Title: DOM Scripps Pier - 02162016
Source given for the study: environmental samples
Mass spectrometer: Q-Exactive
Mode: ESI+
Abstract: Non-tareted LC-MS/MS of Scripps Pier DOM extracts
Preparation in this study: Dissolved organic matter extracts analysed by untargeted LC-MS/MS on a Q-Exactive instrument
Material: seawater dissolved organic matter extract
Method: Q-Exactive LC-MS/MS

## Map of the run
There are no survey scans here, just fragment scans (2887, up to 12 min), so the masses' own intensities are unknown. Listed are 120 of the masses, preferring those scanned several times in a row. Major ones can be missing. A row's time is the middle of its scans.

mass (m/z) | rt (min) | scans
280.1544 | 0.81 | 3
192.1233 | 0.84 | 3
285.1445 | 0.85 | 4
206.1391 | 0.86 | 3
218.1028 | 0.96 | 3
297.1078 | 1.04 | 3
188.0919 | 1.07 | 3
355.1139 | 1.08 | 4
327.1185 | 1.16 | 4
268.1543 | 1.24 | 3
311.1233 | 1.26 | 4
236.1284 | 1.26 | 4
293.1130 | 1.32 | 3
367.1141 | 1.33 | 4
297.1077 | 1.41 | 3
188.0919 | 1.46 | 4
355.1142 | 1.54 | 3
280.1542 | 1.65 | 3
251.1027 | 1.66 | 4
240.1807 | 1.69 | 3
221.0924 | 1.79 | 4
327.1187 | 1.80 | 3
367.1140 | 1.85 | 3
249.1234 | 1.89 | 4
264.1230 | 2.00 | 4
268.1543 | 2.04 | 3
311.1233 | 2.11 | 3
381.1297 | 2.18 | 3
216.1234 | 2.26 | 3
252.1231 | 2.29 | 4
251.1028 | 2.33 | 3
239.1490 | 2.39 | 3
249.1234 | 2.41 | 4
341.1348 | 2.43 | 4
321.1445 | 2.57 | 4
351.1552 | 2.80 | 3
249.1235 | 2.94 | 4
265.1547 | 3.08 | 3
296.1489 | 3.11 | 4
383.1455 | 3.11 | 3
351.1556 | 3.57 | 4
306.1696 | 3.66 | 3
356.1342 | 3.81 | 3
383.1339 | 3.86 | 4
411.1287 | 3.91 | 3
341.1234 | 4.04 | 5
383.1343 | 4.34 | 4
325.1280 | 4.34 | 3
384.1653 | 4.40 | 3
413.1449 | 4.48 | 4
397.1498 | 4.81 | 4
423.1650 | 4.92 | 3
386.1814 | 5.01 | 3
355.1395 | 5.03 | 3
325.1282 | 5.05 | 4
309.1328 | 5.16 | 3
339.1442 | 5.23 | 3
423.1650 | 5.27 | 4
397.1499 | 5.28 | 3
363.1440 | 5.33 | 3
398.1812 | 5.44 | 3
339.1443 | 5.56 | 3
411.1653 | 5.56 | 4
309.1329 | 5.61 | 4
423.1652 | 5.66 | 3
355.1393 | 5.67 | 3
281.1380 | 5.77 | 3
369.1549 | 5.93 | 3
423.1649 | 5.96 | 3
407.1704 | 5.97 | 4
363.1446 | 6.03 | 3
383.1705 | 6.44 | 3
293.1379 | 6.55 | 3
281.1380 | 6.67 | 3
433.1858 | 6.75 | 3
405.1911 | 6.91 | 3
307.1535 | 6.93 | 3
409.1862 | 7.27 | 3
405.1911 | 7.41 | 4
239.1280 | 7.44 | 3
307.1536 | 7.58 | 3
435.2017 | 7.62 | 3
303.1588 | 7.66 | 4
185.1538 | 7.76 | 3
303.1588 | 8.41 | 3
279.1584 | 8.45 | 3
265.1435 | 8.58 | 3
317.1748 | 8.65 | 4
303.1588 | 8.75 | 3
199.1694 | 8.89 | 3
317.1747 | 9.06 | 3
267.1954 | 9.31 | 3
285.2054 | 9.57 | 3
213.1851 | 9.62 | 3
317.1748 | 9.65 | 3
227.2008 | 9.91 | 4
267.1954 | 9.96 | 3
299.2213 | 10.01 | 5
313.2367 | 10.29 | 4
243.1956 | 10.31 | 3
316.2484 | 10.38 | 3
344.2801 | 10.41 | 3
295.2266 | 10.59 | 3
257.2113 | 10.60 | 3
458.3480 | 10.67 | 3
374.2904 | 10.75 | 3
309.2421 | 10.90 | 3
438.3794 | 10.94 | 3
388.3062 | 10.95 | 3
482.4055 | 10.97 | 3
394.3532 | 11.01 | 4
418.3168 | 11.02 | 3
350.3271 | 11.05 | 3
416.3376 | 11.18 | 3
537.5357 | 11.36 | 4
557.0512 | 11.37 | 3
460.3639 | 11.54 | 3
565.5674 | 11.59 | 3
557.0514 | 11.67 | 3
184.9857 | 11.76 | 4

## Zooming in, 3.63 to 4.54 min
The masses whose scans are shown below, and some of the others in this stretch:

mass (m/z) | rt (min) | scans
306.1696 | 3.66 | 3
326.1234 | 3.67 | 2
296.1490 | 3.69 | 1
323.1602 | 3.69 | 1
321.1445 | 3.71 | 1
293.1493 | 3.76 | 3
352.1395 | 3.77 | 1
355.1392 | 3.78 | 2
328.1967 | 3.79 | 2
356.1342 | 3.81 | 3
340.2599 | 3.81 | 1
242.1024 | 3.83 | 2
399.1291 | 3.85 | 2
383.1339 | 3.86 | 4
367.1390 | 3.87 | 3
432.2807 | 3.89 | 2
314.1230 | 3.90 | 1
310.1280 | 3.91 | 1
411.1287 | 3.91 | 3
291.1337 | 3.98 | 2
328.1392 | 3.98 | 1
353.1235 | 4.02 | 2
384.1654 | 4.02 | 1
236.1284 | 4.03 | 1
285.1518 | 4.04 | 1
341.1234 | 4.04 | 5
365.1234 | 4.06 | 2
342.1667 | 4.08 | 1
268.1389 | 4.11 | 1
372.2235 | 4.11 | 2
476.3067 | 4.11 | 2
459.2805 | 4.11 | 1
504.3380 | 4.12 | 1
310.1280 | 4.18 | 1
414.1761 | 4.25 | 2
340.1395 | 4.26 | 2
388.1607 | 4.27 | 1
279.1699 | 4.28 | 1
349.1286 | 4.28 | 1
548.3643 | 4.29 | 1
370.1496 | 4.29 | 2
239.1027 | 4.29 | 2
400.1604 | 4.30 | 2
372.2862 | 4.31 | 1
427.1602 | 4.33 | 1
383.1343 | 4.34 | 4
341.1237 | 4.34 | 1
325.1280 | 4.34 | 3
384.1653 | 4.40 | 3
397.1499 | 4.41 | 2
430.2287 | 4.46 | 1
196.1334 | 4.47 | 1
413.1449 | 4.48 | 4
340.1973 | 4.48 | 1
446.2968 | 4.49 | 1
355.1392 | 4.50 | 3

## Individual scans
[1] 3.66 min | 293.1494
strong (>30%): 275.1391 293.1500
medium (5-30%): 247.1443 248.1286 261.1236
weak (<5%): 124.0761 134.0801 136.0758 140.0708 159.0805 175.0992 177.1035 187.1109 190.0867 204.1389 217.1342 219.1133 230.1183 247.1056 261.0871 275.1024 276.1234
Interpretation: Assigned product ions: 275.1391 C15H19N2O3+, 261.1236 C14H17N2O3+. Ion C15H21N2O4+, likely [M+H]+ of C15H20N2O4; structure open. (p = 0.74).
Candidates for C15H20N2O4 [M+H]+, with the chance of each: 0.06 Bripiodionen, CC(C)C1OC(=C2C(=O)C(CC(N)=O)N=C2O)C=CC1C | 0.05 Epiderstatin, CC1CC(C)C(O)=NC1=CC(=O)CC1CC(=O)N=C(O)C1 | 0.89 other

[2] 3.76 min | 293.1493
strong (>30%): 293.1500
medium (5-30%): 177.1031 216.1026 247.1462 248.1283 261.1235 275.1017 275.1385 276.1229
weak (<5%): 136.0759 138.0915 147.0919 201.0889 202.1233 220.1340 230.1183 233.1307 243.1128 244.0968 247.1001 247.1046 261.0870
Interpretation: Fragment formulas: 276.1229 C15H18NO4+, 275.1385 C15H19N2O3+, 261.1235 C14H17N2O3+, 248.1283 C14H18NO3+, 216.1026 C13H14NO2+, 177.1031 C10H13N2O+. Composition C15H21N2O4+; not identified further. (p = 0.99).
Candidates for C15H20N2O4 [M+H]+, with the chance of each: 0.05 Epiderstatin, CC1CC(C)C(O)=NC1=CC(=O)CC1CC(=O)N=C(O)C1 | 0.05 Bripiodionen, CC(C)C1OC(=C2C(=O)C(CC(N)=O)N=C2O)C=CC1C | 0.90 other

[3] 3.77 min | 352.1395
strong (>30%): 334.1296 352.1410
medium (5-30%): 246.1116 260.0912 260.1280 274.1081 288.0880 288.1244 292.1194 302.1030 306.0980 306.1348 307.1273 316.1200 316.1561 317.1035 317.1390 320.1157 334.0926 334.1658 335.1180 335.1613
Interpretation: Fragment formulas: 334.1296 C17H20NO6+, 306.1348 C16H20NO5+, 288.1244 C16H18NO4+. Ion C17H22NO7+, likely [M+H]+ of C17H21NO7; structure open. (p = 0.82)

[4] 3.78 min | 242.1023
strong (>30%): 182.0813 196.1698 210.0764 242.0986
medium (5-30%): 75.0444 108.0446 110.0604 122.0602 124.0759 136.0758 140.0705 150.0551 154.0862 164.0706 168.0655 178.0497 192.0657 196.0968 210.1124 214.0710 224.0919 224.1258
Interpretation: Ion C11H16NO5+, likely [M+H]+ of C11H15NO5; structure open. (p = 0.84)

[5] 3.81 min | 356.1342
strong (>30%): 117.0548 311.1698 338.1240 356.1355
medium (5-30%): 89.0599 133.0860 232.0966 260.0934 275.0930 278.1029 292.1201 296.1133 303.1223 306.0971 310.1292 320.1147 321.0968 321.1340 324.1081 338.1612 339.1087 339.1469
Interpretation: Assigned ions: 338.1240 C16H20NO7+, 117.0548 C5H9O3+, 89.0599 C4H9O2+. Composition C16H22NO8+; not identified further. (p = 0.98)

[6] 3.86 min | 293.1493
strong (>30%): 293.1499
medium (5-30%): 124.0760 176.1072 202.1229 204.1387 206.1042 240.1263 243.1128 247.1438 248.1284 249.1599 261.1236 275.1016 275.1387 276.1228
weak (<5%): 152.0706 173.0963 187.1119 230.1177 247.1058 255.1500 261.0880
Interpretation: Composition C15H21N2O4+; not identified further. (p = 0.99)

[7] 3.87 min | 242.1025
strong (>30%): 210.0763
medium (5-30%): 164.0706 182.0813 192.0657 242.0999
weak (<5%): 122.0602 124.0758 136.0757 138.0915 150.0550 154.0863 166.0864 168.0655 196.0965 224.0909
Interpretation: Peaks explained: 210.0763 C10H12NO4+, 192.0657 C10H10NO3+, 182.0813 C9H12NO3+, 164.0706 C9H10NO2+, 136.0757 C8H10NO+. Ion C11H16NO5+, likely [M+H]+ of C11H15NO5; structure open. (p = 0.89)

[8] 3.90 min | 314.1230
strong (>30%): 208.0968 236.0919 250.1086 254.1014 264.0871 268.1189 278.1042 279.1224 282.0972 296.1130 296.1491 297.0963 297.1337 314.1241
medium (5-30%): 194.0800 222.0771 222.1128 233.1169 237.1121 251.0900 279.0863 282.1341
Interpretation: Fragments: 296.1130 C14H18NO6+, 282.0972 C13H16NO6+, 264.0871 C13H14NO5+, 236.0919 C12H14NO4+. Best ion formula, uncertain: C14H20NO7+. (p = 0.61)

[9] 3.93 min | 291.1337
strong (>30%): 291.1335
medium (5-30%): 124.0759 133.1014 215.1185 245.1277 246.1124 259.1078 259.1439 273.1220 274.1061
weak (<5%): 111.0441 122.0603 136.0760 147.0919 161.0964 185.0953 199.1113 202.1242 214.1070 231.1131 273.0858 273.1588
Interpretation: Composition C15H19N2O4+; not identified further. (p = 0.99)

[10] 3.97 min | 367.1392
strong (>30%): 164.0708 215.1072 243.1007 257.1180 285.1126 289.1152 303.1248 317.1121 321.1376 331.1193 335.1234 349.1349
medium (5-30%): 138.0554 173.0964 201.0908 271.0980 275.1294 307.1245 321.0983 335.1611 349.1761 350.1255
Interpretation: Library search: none. No formula scored well. Precursor loses 2 H2O to 331.1193, C2H6O to 321.0983. Low-mass fragments fit 138.0554 C7H8NO2+.

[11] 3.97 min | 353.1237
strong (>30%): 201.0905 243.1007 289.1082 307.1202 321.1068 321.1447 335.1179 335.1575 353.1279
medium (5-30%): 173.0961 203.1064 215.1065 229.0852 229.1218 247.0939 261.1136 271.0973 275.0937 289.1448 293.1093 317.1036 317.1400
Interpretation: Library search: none. No formula scored well. Precursor loses 2 H2O to 317.1036, CH2O2 + H2O to 289.1082.

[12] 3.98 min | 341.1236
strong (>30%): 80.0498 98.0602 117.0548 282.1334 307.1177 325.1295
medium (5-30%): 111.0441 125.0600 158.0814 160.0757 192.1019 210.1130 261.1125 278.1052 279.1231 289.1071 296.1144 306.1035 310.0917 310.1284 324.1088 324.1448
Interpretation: Best ion formula, uncertain: C16H21O8+. This scan alone may not settle the call. Some main peaks are unassigned, so the spectrum may be mixed.

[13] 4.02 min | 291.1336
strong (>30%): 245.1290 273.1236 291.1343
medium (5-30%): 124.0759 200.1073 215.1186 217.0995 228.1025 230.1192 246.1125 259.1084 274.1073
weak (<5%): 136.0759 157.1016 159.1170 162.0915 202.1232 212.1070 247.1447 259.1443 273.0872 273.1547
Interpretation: Composition C15H19N2O4+; not identified further. (p = 1.00)

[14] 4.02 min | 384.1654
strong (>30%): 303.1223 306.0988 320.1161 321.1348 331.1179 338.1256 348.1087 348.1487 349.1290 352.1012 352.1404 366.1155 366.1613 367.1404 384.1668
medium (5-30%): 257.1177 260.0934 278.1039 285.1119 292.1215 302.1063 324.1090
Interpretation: Assigned product ions: 367.1404 C18H23O8+, 352.1404 C17H22NO7+, 349.1290 C18H21O7+, 331.1179 C18H19O6+, 303.1223 C17H19O5+, 285.1119 C17H17O4+. Composition C18H26NO8+; not identified further. (p = 1.00)

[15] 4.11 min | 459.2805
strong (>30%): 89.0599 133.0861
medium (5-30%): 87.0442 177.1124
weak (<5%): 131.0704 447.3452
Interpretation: Assigned product ions: 177.1124 C8H17O4+, 133.0861 C6H13O3+, 89.0599 C4H9O2+. Best structure, with high confidence: decaethylene glycol, OCCOCCOCCOCCOCCOCCOCCOCCOCCOCCO (C20H42O11, [M+H]+). (p = 0.90).
Candidates for C20H42O11 [M+H]+, with the chance of each: 0.90 decaethylene glycol, OCCOCCOCCOCCOCCOCCOCCOCCOCCOCCO | 0.10 other

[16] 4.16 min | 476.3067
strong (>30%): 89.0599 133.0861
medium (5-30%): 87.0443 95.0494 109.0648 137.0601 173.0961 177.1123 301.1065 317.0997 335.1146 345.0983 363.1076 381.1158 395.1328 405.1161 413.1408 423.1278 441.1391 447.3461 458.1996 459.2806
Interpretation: Appears at about the same time as scan 15, and together they fit one molecule, C20H42O11, as [M+H]+ there and [M+NH4]+ here. Likely decaethylene glycol, OCCOCCOCCOCCOCCOCCOCCOCCOCCOCCO (C20H42O11, [M+NH4]+). (p = 0.85).
Candidates for C20H42O11 [M+NH4]+, with the chance of each: 0.85 decaethylene glycol, OCCOCCOCCOCCOCCOCCOCCOCCOCCOCCO | 0.15 other

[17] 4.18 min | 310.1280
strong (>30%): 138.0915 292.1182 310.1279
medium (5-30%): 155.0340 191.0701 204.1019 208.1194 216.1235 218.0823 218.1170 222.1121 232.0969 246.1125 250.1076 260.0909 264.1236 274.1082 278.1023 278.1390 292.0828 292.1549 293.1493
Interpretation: Ion C15H20NO6+, likely [M+H]+ of C15H19NO6; structure open. (p = 0.87)

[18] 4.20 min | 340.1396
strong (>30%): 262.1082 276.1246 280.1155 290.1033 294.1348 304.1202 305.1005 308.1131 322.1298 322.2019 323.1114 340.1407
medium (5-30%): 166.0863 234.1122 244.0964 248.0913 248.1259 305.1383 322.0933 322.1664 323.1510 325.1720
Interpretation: Composition C16H22NO7+; not identified further. (p = 1.00)

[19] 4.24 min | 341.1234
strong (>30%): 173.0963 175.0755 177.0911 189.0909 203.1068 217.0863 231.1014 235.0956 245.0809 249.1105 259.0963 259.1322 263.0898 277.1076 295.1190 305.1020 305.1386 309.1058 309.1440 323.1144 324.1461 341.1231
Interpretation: Assigned product ions: 277.1076 C15H17O5+, 217.0863 C13H13O3+. Ion C16H21O8+, likely [M+H]+ of C16H20O8; structure open. (p = 0.94)

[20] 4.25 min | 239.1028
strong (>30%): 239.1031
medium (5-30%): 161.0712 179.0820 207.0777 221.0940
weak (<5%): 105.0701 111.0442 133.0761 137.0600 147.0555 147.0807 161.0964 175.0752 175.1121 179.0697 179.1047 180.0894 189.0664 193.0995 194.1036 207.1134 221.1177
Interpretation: Assigned product ions: 207.0777 C10H11N2O3+, 189.0664 C10H9N2O2+, 179.0820 C9H11N2O2+, 161.0712 C9H9N2O+, 147.0807 C10H11O+, 133.0761 C8H9N2+. Ion C11H15N2O4+, likely [M+H]+ of C11H14N2O4; structure open. (p = 0.96).
Candidates for C11H14N2O4 [M+H]+, with the chance of each: 0.17 3-[5-(3-methoxy-3-oxopropyl)pyrazin-2-yl]propanoic acid, COC(=O)CCc1cnc(CCC(=O)O)cn1 | 0.83 other

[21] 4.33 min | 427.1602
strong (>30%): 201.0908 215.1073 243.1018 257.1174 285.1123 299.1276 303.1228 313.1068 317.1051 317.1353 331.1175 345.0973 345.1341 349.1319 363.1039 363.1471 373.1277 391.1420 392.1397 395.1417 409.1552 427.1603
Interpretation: Ion C20H27O10+, likely [M+H]+ of C20H26O10; structure open. (p = 0.91)

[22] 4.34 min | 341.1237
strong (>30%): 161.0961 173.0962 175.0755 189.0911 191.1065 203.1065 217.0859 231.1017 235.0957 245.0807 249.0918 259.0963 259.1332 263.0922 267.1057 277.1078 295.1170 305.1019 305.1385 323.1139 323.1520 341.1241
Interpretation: Assigned product ions: 323.1139 C16H19O7+, 277.1078 C15H17O5+, 231.1017 C14H15O3+, 189.0911 C12H13O2+. Ion C16H21O8+, likely [M+H]+ of C16H20O8; structure open. (p = 0.94)

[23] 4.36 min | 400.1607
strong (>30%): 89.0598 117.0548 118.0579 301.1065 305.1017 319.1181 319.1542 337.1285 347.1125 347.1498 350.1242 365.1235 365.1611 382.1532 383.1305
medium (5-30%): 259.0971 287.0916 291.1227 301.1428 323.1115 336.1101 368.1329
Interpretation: Composition C18H26NO9+; not identified further. (p = 1.00)

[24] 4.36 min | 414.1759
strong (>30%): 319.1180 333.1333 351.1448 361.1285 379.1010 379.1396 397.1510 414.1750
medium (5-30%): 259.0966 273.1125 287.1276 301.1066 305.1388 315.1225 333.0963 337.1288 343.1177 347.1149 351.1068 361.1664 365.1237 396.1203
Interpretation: Fragments: 397.1510 C19H25O9+, 379.1396 C19H23O8+, 361.1285 C19H21O7+, 351.1448 C18H23O7+, 333.1333 C18H21O6+, 319.1180 C17H19O6+. Ion C19H28NO9+, likely [M+NH4]+ of C19H24O9; structure open. (p = 0.94)

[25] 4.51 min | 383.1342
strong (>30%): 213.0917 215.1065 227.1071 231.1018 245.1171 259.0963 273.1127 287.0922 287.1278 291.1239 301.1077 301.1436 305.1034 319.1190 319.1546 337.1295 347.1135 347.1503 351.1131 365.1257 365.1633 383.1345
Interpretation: Fragments: 337.1295 C17H21O7+, 319.1190 C17H19O6+, 273.1127 C16H17O4+, 259.0963 C15H15O4+. Ion C18H23O9+, likely [M+H]+ of C18H22O9; structure open. (p = 0.91)

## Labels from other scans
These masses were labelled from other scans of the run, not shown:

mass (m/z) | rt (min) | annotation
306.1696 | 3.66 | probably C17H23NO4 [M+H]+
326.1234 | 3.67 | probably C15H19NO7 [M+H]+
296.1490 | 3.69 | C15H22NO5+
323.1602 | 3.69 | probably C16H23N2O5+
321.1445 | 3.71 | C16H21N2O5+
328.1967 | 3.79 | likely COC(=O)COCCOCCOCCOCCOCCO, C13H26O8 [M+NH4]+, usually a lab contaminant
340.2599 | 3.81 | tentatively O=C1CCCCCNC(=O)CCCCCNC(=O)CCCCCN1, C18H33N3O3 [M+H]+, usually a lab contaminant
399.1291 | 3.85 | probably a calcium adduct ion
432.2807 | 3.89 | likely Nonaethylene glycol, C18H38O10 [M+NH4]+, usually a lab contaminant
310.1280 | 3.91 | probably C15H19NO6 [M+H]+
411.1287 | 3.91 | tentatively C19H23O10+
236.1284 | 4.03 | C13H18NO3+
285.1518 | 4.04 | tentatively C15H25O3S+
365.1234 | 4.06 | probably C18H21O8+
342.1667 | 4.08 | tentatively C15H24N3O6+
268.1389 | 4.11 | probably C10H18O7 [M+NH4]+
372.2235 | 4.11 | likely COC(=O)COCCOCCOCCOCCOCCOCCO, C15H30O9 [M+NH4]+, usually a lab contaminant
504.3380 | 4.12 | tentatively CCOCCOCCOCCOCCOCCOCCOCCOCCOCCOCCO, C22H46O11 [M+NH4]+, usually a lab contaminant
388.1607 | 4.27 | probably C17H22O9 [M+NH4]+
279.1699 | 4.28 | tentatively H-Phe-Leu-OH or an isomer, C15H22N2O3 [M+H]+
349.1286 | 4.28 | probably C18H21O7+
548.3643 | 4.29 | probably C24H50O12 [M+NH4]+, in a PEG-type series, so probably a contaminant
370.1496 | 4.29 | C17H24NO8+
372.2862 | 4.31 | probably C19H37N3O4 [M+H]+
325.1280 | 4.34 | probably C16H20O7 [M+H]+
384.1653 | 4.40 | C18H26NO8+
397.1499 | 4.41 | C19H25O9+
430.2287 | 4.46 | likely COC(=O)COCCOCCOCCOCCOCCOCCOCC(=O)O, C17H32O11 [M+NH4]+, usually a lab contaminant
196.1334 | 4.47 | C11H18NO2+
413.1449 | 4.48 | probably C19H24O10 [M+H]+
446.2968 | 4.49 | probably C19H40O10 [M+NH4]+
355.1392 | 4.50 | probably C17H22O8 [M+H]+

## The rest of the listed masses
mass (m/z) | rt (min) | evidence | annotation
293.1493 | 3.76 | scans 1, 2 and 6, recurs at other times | probably C15H20N2O4 [M+H]+ (perhaps background, or a peak's tail)
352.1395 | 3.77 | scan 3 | probably C17H21NO7 [M+H]+
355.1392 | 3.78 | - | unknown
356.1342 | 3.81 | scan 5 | C16H22NO8+
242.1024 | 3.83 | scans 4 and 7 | probably C11H15NO5 [M+H]+
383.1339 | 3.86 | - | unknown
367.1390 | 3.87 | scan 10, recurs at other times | unknown (perhaps background, or a peak's tail)
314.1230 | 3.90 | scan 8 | tentatively C14H20NO7+
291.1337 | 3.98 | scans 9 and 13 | C15H19N2O4+
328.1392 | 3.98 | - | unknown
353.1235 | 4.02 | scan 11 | unknown
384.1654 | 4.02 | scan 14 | C18H26NO8+
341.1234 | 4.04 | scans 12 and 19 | probably C16H20O8 [M+H]+
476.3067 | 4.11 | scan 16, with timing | probably [M+NH4]+ of the molecule that gives 459.2805 (decaethylene glycol), usually a lab contaminant
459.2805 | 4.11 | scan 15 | decaethylene glycol, C20H42O11 [M+H]+, usually a lab contaminant
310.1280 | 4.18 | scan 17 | probably C15H19NO6 [M+H]+
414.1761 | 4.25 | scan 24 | probably C19H24O9 [M+NH4]+
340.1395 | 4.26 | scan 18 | C16H22NO7+
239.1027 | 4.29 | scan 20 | probably C11H14N2O4 [M+H]+
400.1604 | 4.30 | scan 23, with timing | probably [M+NH4]+ of the molecule that gives 383.1343 (C18H22O9)
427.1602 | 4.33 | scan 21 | probably C20H26O10 [M+H]+
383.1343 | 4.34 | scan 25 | probably C18H22O9 [M+H]+
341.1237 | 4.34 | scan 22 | probably C16H20O8 [M+H]+
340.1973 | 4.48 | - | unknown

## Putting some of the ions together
- At 4.11 min, 2 masses probably come from one molecule, decaethylene glycol (C20H42O11), usually a lab contaminant: 459.2805 [M+H]+ and 476.3067 [M+NH4]+.
- At 4.34 min, 2 masses probably come from one molecule, C18H22O9: 383.1343 [M+H]+ and 400.1604 [M+NH4]+.